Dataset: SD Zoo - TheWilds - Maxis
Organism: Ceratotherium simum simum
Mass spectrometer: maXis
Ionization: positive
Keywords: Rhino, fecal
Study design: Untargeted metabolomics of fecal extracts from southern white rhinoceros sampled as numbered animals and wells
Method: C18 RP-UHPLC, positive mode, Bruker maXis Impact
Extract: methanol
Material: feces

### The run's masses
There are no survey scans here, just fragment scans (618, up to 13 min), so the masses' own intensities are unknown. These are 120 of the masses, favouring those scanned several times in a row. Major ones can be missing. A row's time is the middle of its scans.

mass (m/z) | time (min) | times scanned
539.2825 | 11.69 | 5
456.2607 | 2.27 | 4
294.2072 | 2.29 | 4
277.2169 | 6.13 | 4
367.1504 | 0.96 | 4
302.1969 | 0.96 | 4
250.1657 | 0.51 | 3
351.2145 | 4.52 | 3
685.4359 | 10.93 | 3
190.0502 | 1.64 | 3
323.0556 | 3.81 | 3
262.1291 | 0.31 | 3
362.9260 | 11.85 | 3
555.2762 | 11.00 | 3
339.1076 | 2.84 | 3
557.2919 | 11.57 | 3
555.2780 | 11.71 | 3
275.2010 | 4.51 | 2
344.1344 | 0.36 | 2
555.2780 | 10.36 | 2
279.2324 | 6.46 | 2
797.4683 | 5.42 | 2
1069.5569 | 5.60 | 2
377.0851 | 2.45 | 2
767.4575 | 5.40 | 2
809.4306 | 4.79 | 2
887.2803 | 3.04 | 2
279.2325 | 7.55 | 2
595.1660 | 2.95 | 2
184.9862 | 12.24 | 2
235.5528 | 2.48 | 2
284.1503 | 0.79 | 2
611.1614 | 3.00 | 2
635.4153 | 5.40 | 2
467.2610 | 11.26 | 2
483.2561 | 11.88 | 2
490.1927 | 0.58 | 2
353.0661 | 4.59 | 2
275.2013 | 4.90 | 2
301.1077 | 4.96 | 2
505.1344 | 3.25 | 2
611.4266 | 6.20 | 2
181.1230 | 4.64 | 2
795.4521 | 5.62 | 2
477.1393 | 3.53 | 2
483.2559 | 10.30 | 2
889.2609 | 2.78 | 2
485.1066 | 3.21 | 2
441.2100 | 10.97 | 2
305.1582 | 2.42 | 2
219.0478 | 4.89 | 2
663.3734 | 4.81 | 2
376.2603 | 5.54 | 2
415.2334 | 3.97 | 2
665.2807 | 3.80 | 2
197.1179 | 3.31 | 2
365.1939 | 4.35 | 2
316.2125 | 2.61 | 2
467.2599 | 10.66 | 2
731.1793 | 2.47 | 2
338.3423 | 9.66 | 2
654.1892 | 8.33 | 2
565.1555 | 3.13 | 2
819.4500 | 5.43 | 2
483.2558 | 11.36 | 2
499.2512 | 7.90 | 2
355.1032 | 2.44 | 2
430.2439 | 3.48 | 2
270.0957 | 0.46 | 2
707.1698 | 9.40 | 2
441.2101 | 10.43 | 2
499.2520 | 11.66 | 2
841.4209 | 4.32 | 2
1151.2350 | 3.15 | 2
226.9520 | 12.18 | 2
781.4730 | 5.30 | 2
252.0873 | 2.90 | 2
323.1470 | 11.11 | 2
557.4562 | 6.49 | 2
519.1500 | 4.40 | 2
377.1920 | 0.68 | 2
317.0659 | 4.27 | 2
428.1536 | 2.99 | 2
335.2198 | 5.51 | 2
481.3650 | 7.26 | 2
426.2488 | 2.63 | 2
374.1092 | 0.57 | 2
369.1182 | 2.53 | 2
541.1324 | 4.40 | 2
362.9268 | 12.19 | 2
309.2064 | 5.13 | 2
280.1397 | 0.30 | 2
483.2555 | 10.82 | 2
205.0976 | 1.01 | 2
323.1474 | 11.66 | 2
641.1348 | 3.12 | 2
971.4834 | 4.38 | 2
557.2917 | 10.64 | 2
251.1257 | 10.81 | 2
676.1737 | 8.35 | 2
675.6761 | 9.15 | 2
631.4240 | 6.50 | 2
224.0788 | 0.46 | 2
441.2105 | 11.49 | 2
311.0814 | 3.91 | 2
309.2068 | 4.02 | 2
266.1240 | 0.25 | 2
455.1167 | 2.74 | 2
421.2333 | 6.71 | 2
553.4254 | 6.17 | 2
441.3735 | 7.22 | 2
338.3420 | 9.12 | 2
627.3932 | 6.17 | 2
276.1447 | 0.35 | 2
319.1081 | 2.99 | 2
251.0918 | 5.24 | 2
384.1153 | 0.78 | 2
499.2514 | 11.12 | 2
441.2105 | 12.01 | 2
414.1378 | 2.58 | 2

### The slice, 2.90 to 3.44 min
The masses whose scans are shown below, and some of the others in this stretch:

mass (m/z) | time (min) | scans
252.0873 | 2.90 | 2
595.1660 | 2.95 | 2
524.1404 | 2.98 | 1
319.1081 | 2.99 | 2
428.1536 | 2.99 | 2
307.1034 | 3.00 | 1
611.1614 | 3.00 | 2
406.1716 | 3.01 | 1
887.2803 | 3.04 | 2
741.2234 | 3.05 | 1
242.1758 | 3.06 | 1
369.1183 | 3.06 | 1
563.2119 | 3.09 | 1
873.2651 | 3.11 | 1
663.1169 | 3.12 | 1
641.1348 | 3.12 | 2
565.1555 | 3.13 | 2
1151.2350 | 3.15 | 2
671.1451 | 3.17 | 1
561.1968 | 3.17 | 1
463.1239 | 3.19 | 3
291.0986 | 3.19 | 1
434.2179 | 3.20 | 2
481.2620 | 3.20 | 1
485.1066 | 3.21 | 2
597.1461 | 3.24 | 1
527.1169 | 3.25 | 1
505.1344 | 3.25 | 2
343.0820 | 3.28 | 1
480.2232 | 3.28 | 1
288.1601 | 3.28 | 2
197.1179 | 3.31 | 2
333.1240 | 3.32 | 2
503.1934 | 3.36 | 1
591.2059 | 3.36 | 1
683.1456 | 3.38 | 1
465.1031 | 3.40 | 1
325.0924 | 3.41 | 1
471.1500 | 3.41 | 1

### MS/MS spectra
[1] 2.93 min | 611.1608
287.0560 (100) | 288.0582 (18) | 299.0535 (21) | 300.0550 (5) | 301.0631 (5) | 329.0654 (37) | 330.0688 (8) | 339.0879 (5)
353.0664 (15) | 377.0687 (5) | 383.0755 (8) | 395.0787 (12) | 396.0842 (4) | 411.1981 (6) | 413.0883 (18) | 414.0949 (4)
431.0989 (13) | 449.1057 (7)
Composition C27H31O16+; not identified further.
Annotated peaks: 287.0560 = C15H11O6+; 339.0879 = C19H15O6+; 353.0664 = C19H13O7+; 413.0883 = C21H17O9+; 431.0989 = C21H19O10+

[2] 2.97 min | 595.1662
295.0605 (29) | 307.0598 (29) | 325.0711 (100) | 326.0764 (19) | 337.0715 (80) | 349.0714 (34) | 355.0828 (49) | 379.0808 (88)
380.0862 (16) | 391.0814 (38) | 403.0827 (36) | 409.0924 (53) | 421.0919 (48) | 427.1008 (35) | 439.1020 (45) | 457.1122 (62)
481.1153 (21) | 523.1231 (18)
[M+H]+, C27H30O15, O=c1cc(-c2ccc(O)cc2)oc2c(C3OC(CO)C(O)C(O)C3O)c(O)c(C3OC(CO)C(O)C(O)C3O)c(O)c12, Vicenin 2 [level 2] The spectrum does not separate it from 5,7-dihydroxy-3-(4-hydroxyphenyl)-6,8-bis[3,4,5-trihydroxy-6-(hydroxymethyl)oxan-2-yl]chromen-4-one (O=c1c(-c2ccc(O)cc2)coc2c(C3OC(CO)C(O)C(O)C3O)c(O)c(C3OC(CO)C(O)C(O)C3O)c(O)c12). Belongs to Phenylpropanoids and polyketides / Flavonoids.
Annotated peaks: 295.0605 = C17H11O5+; 325.0711 = C18H13O6+; 337.0715 = C19H13O6+; 355.0828 = C19H15O7+; 481.1153 = C25H21O10+

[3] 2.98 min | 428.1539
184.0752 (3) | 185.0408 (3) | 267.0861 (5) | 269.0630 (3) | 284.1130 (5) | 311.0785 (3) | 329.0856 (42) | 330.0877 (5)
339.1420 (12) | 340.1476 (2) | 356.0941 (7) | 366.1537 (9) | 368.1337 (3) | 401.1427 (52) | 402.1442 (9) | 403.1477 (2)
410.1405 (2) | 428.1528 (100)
C17H27NNaO10+; most likely C17H27NO10 as [M+Na]+. No structure assigned.
Annotated peaks: 184.0752 = C10H11NNaO+; 267.0861 = C11H16NaO6+; 284.1130 = C11H19NNaO6+; 311.0785 = C14H15O8+; 329.0856 = C12H18NaO9+; 339.1420 = C15H24NaO7+; 366.1537 = C16H25NNaO7+; 368.1337 = C15H23NNaO8+; 401.1427 = C16H26NaO10+; 428.1528 = C17H27NNaO10+ precursor
Candidates for C17H27NO10 [M+Na]+, with the chance of each: 0.09 CC(C)C(C#N)OC1OC(COC(=O)CC(C)(O)CC(=O)O)C(O)C(O)C1O (in silico); 0.09 CCC(C)(C#N)OC1OC(COC(=O)CC(C)(O)CC(=O)O)C(O)C(O)C1O (in silico); 0.82 not listed

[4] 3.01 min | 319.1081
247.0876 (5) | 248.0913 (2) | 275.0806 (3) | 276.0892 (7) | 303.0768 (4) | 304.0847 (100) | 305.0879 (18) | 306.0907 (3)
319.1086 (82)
Ion formula probably C19H15N2O3+.
Annotated peaks: 247.0876 = C16H11N2O+; 303.0768 = C18H11N2O3+; 304.0847 = C18H12N2O3+•; 319.1086 = C19H15N2O3+ precursor

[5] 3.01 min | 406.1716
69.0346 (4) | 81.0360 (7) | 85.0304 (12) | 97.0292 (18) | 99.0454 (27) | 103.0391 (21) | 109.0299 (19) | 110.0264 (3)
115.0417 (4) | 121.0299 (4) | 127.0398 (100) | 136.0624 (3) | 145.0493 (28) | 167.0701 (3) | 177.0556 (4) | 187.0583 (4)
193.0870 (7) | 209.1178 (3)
Comes out with scan 3, and together they fit one molecule, C17H27NO10, as [M+Na]+ there and [M+H]+ here. So this ion is probably C17H28NO10+.
Annotated peaks: 97.0292 = C5H5O2+; 99.0454 = C5H7O2+; 103.0391 = C4H7O3+; 109.0299 = C6H5O2+; 121.0299 = C7H5O2+; 127.0398 = C6H7O3+; 177.0556 = C10H9O3+; 193.0870 = C11H13O3+

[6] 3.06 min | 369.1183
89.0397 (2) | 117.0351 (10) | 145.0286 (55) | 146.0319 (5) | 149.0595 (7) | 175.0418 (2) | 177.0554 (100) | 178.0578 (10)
3-O-Feruloylquinic acid, COc1cc(C=CC(=O)OC2CC(O)(C(=O)O)CC(O)C2O)ccc1O or a close isomer (C17H20O9, [M+H]+). Class: Organooxygen compounds.
Annotated peaks: 117.0351 = C8H5O+; 145.0286 = C9H5O2+; 177.0554 = C10H9O3+
Candidates for C17H20O9 [M+H]+, with the chance of each: 0.34 3-O-Feruloylquinic acid, COc1cc(C=CC(=O)OC2CC(O)(C(=O)O)CC(O)C2O)ccc1O; 0.08 COc1ccc(C=CC(=O)OC2CC(O)(C(=O)O)CC(O)C2O)cc1O; 0.04 4-Feruloylquinic acid, COc1cc(C=CC(=O)OC2C(O)CC(O)(C(=O)O)CC2O)ccc1O; 0.54 not listed

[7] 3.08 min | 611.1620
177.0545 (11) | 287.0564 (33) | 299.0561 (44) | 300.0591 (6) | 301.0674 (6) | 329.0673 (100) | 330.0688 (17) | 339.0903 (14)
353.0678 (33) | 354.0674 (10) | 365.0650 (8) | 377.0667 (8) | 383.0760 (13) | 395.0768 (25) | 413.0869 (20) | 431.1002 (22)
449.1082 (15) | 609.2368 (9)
Composition C27H31O16+; not identified further.
Annotated peaks: 287.0564 = C15H11O6+; 299.0561 = C16H11O6+; 329.0673 = C17H13O7+; 353.0678 = C19H13O7+; 431.1002 = C21H19O10+

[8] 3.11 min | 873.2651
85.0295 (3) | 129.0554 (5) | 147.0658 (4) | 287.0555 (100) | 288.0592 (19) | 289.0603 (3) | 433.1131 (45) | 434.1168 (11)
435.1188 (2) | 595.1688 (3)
C38H49O23+; most likely C38H48O23 as [M+H]+. No structure assigned. Class: Flavonoids.
Annotated peaks: 129.0554 = C6H9O3+; 147.0658 = C6H11O4+; 287.0555 = C15H11O6+
Candidates for C38H48O23 [M+H]+, with the chance of each: 0.16 CC1OC(OCC2OC(Oc3c(-c4ccc(O)cc4)oc4cc(OC5OC(C)C(O)C(O)C5O)cc(O)c4c3=O)C(OC3OCC(O)C(O)C3O)C(O)C2O)C(O)C(O)C1O (in silico); 0.09 CC1OC(OCC2OC(Oc3c(-c4ccc(O)cc4)oc4cc(OC5OC(C)C(O)C(O)C5O)cc(O)c4c3=O)C(OC3OCC(O)(CO)C3O)C(O)C2O)C(O)C(O)C1O; 0.04 CC1OC(Oc2cc(O)c3c(=O)c(OC4OC(C)C(O)C(OC5OCC(O)C(O)C5O)C4OC4OC(CO)C(O)C(O)C4O)c(-c4ccc(O)cc4)oc3c2)C(O)C(O)C1O; 0.71 not listed

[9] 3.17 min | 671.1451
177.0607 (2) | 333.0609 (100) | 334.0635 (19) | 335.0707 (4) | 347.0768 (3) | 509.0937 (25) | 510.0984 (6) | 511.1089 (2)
C28H31O19+; most likely C28H30O19 as [M+H]+. No structure assigned. Class: Flavonoids.
Annotated peaks: 333.0609 = C16H13O8+; 509.0937 = C22H21O14+

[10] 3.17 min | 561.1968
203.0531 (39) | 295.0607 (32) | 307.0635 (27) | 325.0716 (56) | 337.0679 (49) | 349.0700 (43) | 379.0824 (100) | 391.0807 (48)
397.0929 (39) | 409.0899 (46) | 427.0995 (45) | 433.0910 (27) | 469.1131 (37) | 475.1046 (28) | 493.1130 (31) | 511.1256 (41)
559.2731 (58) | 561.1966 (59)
C26H34NaO12+; most likely C26H34O12 as [M+Na]+. No structure assigned.

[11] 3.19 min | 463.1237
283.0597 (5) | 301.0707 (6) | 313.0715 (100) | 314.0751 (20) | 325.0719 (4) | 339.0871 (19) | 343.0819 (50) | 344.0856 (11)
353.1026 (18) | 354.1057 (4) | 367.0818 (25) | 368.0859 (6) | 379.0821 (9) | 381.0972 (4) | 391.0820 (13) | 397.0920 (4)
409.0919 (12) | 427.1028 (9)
Composition C22H23O11+; not identified further.
Annotated peaks: 313.0715 = C17H13O6+; 325.0719 = C18H13O6+; 339.0871 = C19H15O6+; 343.0819 = C18H15O7+; 353.1026 = C20H17O6+; 367.0818 = C20H15O7+; 379.0821 = C21H15O7+; 391.0820 = C22H15O7+; 427.1028 = C22H19O9+

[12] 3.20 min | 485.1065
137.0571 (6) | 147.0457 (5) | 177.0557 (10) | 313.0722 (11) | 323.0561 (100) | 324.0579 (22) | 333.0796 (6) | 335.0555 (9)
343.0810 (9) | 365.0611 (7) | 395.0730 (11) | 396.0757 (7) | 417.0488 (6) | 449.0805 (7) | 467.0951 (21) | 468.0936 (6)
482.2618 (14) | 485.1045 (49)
C22H22NaO11+; most likely C22H22O11 as [M+Na]+. No structure assigned.
Annotated peaks: 147.0457 = C9H7O2+; 177.0557 = C10H9O3+; 313.0722 = C17H13O6+; 343.0810 = C16H16NaO7+; 485.1045 = C22H22NaO11+ precursor
Candidates for C22H22O11 [M+Na]+, with the chance of each: 0.11 Tectoridin, COc1c(OC2OC(CO)C(O)C(O)C2O)cc2occ(-c3ccc(O)cc3)c(=O)c2c1O; 0.89 not listed

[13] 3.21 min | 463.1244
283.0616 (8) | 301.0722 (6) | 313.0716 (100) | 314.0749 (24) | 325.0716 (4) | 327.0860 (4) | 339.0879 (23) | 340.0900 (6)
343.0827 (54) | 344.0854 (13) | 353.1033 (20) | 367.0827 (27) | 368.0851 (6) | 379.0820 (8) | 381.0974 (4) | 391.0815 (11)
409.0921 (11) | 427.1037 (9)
Comes out with scan 12, and together they fit one molecule, C22H22O11, as [M+Na]+ there and [M+H]+ here. The ion is then C22H23O11+.
Annotated peaks: 283.0616 = C16H11O5+; 301.0722 = C16H13O6+; 313.0716 = C17H13O6+; 325.0716 = C18H13O6+; 339.0879 = C19H15O6+; 343.0827 = C18H15O7+; 353.1033 = C20H17O6+; 367.0827 = C20H15O7+; 379.0820 = C21H15O7+; 381.0974 = C21H17O7+; 427.1037 = C22H19O9+

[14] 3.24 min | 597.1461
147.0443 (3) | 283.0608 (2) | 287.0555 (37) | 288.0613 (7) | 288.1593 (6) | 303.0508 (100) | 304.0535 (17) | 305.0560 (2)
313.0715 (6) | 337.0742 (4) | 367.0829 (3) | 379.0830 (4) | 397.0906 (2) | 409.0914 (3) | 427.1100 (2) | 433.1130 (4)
Composition C26H29O16+; not identified further.
Annotated peaks: 287.0555 = C15H11O6+; 303.0508 = C15H11O7+; 313.0715 = C17H13O6+; 337.0742 = C19H13O6+

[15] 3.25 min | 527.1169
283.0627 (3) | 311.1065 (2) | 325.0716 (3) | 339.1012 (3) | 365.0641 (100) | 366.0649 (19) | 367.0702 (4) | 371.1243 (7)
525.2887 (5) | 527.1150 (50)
Ion formula probably C24H24NaO12+.
Annotated peaks: 365.0641 = C18H14NaO7+; 527.1150 = C24H24NaO12+ precursor

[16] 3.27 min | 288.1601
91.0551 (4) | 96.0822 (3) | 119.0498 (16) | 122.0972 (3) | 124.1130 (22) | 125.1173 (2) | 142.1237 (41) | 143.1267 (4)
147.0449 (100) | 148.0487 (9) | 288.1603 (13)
Putatively Thesinine (C17H21NO3, [M+H]+): O=C(C=Cc1ccc(O)cc1)OCC1CCN2CCCC12.
Annotated peaks: 91.0551 = C7H7+ benzyl/tropylium; 96.0822 = C6H10N+; 119.0498 = C8H7O+ (*C=Cc1ccc(O)cc1); 122.0972 = C8H12N+; 124.1130 = C8H14N+ (*CC1CCN2CCCC12); 142.1237 = C8H16NO+ (*OCC1CCN2CCCC12); 147.0449 = C9H7O2+ coumaroyl acylium; 288.1603 = C17H22NO3+ precursor

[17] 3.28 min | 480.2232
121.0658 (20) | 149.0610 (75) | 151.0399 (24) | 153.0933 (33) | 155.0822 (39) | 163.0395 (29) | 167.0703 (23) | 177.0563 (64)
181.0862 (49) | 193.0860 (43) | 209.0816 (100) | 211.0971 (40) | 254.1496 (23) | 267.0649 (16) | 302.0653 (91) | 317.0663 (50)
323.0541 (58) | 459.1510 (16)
C24H34NO9+; most likely C24H30O9 as [M+NH4]+. No structure assigned.
Annotated peaks: 121.0658 = C8H9O+; 149.0610 = C9H9O2+; 151.0399 = C8H7O3+; 163.0395 = C9H7O3+; 177.0563 = C10H9O3+; 181.0862 = C10H13O3+; 209.0816 = C11H13O4+; 211.0971 = C11H15O4+; 302.0653 = C12H14O9+•

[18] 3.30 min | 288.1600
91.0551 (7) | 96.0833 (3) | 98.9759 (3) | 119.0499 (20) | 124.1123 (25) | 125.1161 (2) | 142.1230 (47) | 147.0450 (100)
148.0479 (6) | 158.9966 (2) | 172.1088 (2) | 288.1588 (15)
Neutral formula C17H21NO3 ([M+H]+); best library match Thesinine, SMILES O=C(C=Cc1ccc(O)cc1)OCC1CCN2CCCC12. (Cinnamic acids and derivatives).
Annotated peaks: 91.0551 = C7H7+ benzyl/tropylium; 119.0499 = C8H7O+ (*C=Cc1ccc(O)cc1); 124.1123 = C8H14N+ (*CC1CCN2CCCC12); 142.1230 = C8H16NO+ (*OCC1CCN2CCCC12); 147.0450 = C9H7O2+ coumaroyl acylium; 288.1588 = C17H22NO3+ precursor

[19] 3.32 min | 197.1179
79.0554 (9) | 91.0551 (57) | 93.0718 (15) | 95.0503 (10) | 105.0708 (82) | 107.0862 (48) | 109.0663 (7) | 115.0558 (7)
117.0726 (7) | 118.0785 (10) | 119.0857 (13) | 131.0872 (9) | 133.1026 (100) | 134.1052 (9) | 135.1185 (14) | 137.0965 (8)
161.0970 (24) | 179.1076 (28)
C11H16O3, seen as [M+H]+. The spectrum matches Loliolide, CC1(C)CC(O)CC2(C)OC(=O)C=C12 (MSI level 2). (Benzofurans).
Annotated peaks: 79.0554 = C6H7+; 91.0551 = C7H7+; 95.0503 = C6H7O+; 105.0708 = C8H9+; 107.0862 = C8H11+; 109.0663 = C7H9O+; 115.0558 = C9H7+; 118.0785 = C9H10+•; 119.0857 = C9H11+; 131.0872 = C10H11+; 133.1026 = C10H13+; 135.1185 = C10H15+; 137.0965 = C9H13O+; 161.0970 = C11H13O+; 179.1076 = C11H15O2+

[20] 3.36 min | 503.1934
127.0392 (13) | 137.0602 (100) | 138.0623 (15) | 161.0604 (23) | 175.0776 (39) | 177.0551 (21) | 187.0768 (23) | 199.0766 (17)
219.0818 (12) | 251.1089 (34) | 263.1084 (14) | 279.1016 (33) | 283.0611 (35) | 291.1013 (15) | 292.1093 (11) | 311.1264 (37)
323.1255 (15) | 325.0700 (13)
[M+H-H2O]+ of C26H32O11; a weak lead is Dehydrodiconiferyl alcohol 4-O-beta-D-glucopyranoside, COc1cc(C2Oc3c(OC)cc(C=CCO)cc3C2CO)ccc1OC1OC(CO)C(O)C(O)C1O or something close to it. Class: 2-arylbenzofuran flavonoids.
Annotated peaks: 127.0392 = C6H7O3+; 137.0602 = C8H9O2+; 161.0604 = C10H9O2+; 177.0551 = C10H9O3+; 187.0768 = C12H11O2+; 199.0766 = C13H11O2+; 219.0818 = C16H11O+; 251.1089 = C17H15O2+; 263.1084 = C18H15O2+; 283.0611 = C16H11O5+

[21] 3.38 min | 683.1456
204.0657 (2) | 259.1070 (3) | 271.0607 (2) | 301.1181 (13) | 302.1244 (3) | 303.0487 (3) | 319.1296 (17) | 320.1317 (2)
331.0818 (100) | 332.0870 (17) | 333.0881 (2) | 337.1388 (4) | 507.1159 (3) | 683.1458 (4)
Composition C29H31O19+; not identified further. Class: Flavonoids.
Annotated peaks: 331.0818 = C17H15O7+; 683.1458 = C29H31O19+ precursor

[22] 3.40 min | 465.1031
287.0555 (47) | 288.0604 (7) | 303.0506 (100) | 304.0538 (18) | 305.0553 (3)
Composition C21H21O12+; not identified further. Class: Flavonoids.
Annotated peaks: 287.0555 = C15H11O6+; 303.0506 = C15H11O7+

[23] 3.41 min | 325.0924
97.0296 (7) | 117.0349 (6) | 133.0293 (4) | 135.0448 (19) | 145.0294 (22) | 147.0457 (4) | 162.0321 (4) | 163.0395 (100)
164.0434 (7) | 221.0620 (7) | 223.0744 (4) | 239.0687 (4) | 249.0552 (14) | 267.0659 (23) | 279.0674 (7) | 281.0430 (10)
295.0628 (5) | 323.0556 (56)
C15H17O8+; most likely C15H16O8 as [M+H]+. No structure assigned. Class: Cinnamic acids and derivatives.
Annotated peaks: 97.0296 = C5H5O2+; 117.0349 = C8H5O+; 133.0293 = C8H5O2+; 135.0448 = C8H7O2+; 145.0294 = C9H5O2+; 147.0457 = C9H7O2+; 163.0395 = C9H7O3+

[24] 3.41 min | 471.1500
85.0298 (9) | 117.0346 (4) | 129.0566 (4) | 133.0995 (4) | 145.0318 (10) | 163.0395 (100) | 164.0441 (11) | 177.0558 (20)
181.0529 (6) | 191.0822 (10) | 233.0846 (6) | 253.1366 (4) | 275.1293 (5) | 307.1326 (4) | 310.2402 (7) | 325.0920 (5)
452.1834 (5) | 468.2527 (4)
C21H27O12+; most likely C21H26O12 as [M+H]+. No structure assigned.
Annotated peaks: 85.0298 = C4H5O2+; 163.0395 = C9H7O3+; 177.0558 = C10H9O3+; 275.1293 = C16H19O4+

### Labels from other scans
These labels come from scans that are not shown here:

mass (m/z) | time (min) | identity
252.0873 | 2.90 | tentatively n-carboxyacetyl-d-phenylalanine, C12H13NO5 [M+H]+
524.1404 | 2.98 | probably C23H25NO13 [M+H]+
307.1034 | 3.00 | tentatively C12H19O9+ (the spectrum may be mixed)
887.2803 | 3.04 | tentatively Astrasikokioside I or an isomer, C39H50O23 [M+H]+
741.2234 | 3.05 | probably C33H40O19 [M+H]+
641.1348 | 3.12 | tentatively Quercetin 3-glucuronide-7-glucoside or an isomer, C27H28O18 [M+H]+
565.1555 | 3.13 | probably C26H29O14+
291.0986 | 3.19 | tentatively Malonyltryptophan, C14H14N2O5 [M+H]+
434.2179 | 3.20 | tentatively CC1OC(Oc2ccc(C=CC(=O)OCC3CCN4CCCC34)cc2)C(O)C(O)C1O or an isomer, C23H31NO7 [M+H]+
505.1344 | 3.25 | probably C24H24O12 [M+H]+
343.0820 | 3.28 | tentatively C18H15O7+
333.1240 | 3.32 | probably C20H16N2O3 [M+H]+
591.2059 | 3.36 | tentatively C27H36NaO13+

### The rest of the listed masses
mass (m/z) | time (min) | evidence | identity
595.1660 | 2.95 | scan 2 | putatively Vicenin 2 or an isomer, C27H30O15 [M+H]+
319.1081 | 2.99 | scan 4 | tentatively C19H15N2O3+
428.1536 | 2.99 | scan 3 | probably C17H27NO10 [M+Na]+
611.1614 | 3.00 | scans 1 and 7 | C27H31O16+
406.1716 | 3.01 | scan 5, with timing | probably [M+H]+ of the molecule that gives 428.1536 (C17H27NO10)
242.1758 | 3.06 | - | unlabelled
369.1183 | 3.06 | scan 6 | 3-O-Feruloylquinic acid or an isomer, C17H20O9 [M+H]+
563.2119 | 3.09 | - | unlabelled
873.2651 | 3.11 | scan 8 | probably C38H48O23 [M+H]+
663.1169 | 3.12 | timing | probably [M+Na]+ of the molecule that gives 641.1348 (tentatively Quercetin 3-glucuronide-7-glucoside or an isomer)
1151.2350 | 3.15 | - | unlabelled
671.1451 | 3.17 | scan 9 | probably C28H30O19 [M+H]+
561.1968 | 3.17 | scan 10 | probably C26H34O12 [M+Na]+
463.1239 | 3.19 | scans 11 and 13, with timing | probably [M+H]+ of the molecule that gives 485.1066 (C22H22O11)
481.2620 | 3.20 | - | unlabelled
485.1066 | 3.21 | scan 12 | probably C22H22O11 [M+Na]+
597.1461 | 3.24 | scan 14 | C26H29O16+
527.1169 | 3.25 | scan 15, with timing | probably [M+Na]+ of the molecule that gives 505.1344 (C24H24O12)
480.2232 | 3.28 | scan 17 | probably C24H30O9 [M+NH4]+
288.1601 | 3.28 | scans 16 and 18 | putatively Thesinine, C17H21NO3 [M+H]+
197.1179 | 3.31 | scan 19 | putatively Loliolide, C11H16O3 [M+H]+
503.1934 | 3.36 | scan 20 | tentatively Dehydrodiconiferyl alcohol 4-O-beta-D-glucopyranoside or an isomer, C26H32O11 [M+H-H2O]+
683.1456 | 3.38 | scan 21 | C29H31O19+
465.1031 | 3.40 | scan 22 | C21H21O12+
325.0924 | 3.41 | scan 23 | probably C15H16O8 [M+H]+
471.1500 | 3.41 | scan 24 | probably C21H26O12 [M+H]+

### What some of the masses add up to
- At 2.99 min, 2 masses probably come from one molecule, C17H27NO10: 428.1536 [M+Na]+ and 406.1716 [M+H]+.
- At 3.12 min, 2 masses probably come from one molecule, tentatively Quercetin 3-glucuronide-7-glucoside or an isomer (C27H28O18): 641.1348 [M+H]+ and 663.1169 [M+Na]+.
- At 3.21 min, 2 masses probably come from one molecule, C22H22O11: 485.1066 [M+Na]+ and 463.1239 [M+H]+.
- At 3.25 min, 2 masses probably come from one molecule, C24H24O12: 505.1344 [M+H]+ and 527.1169 [M+Na]+.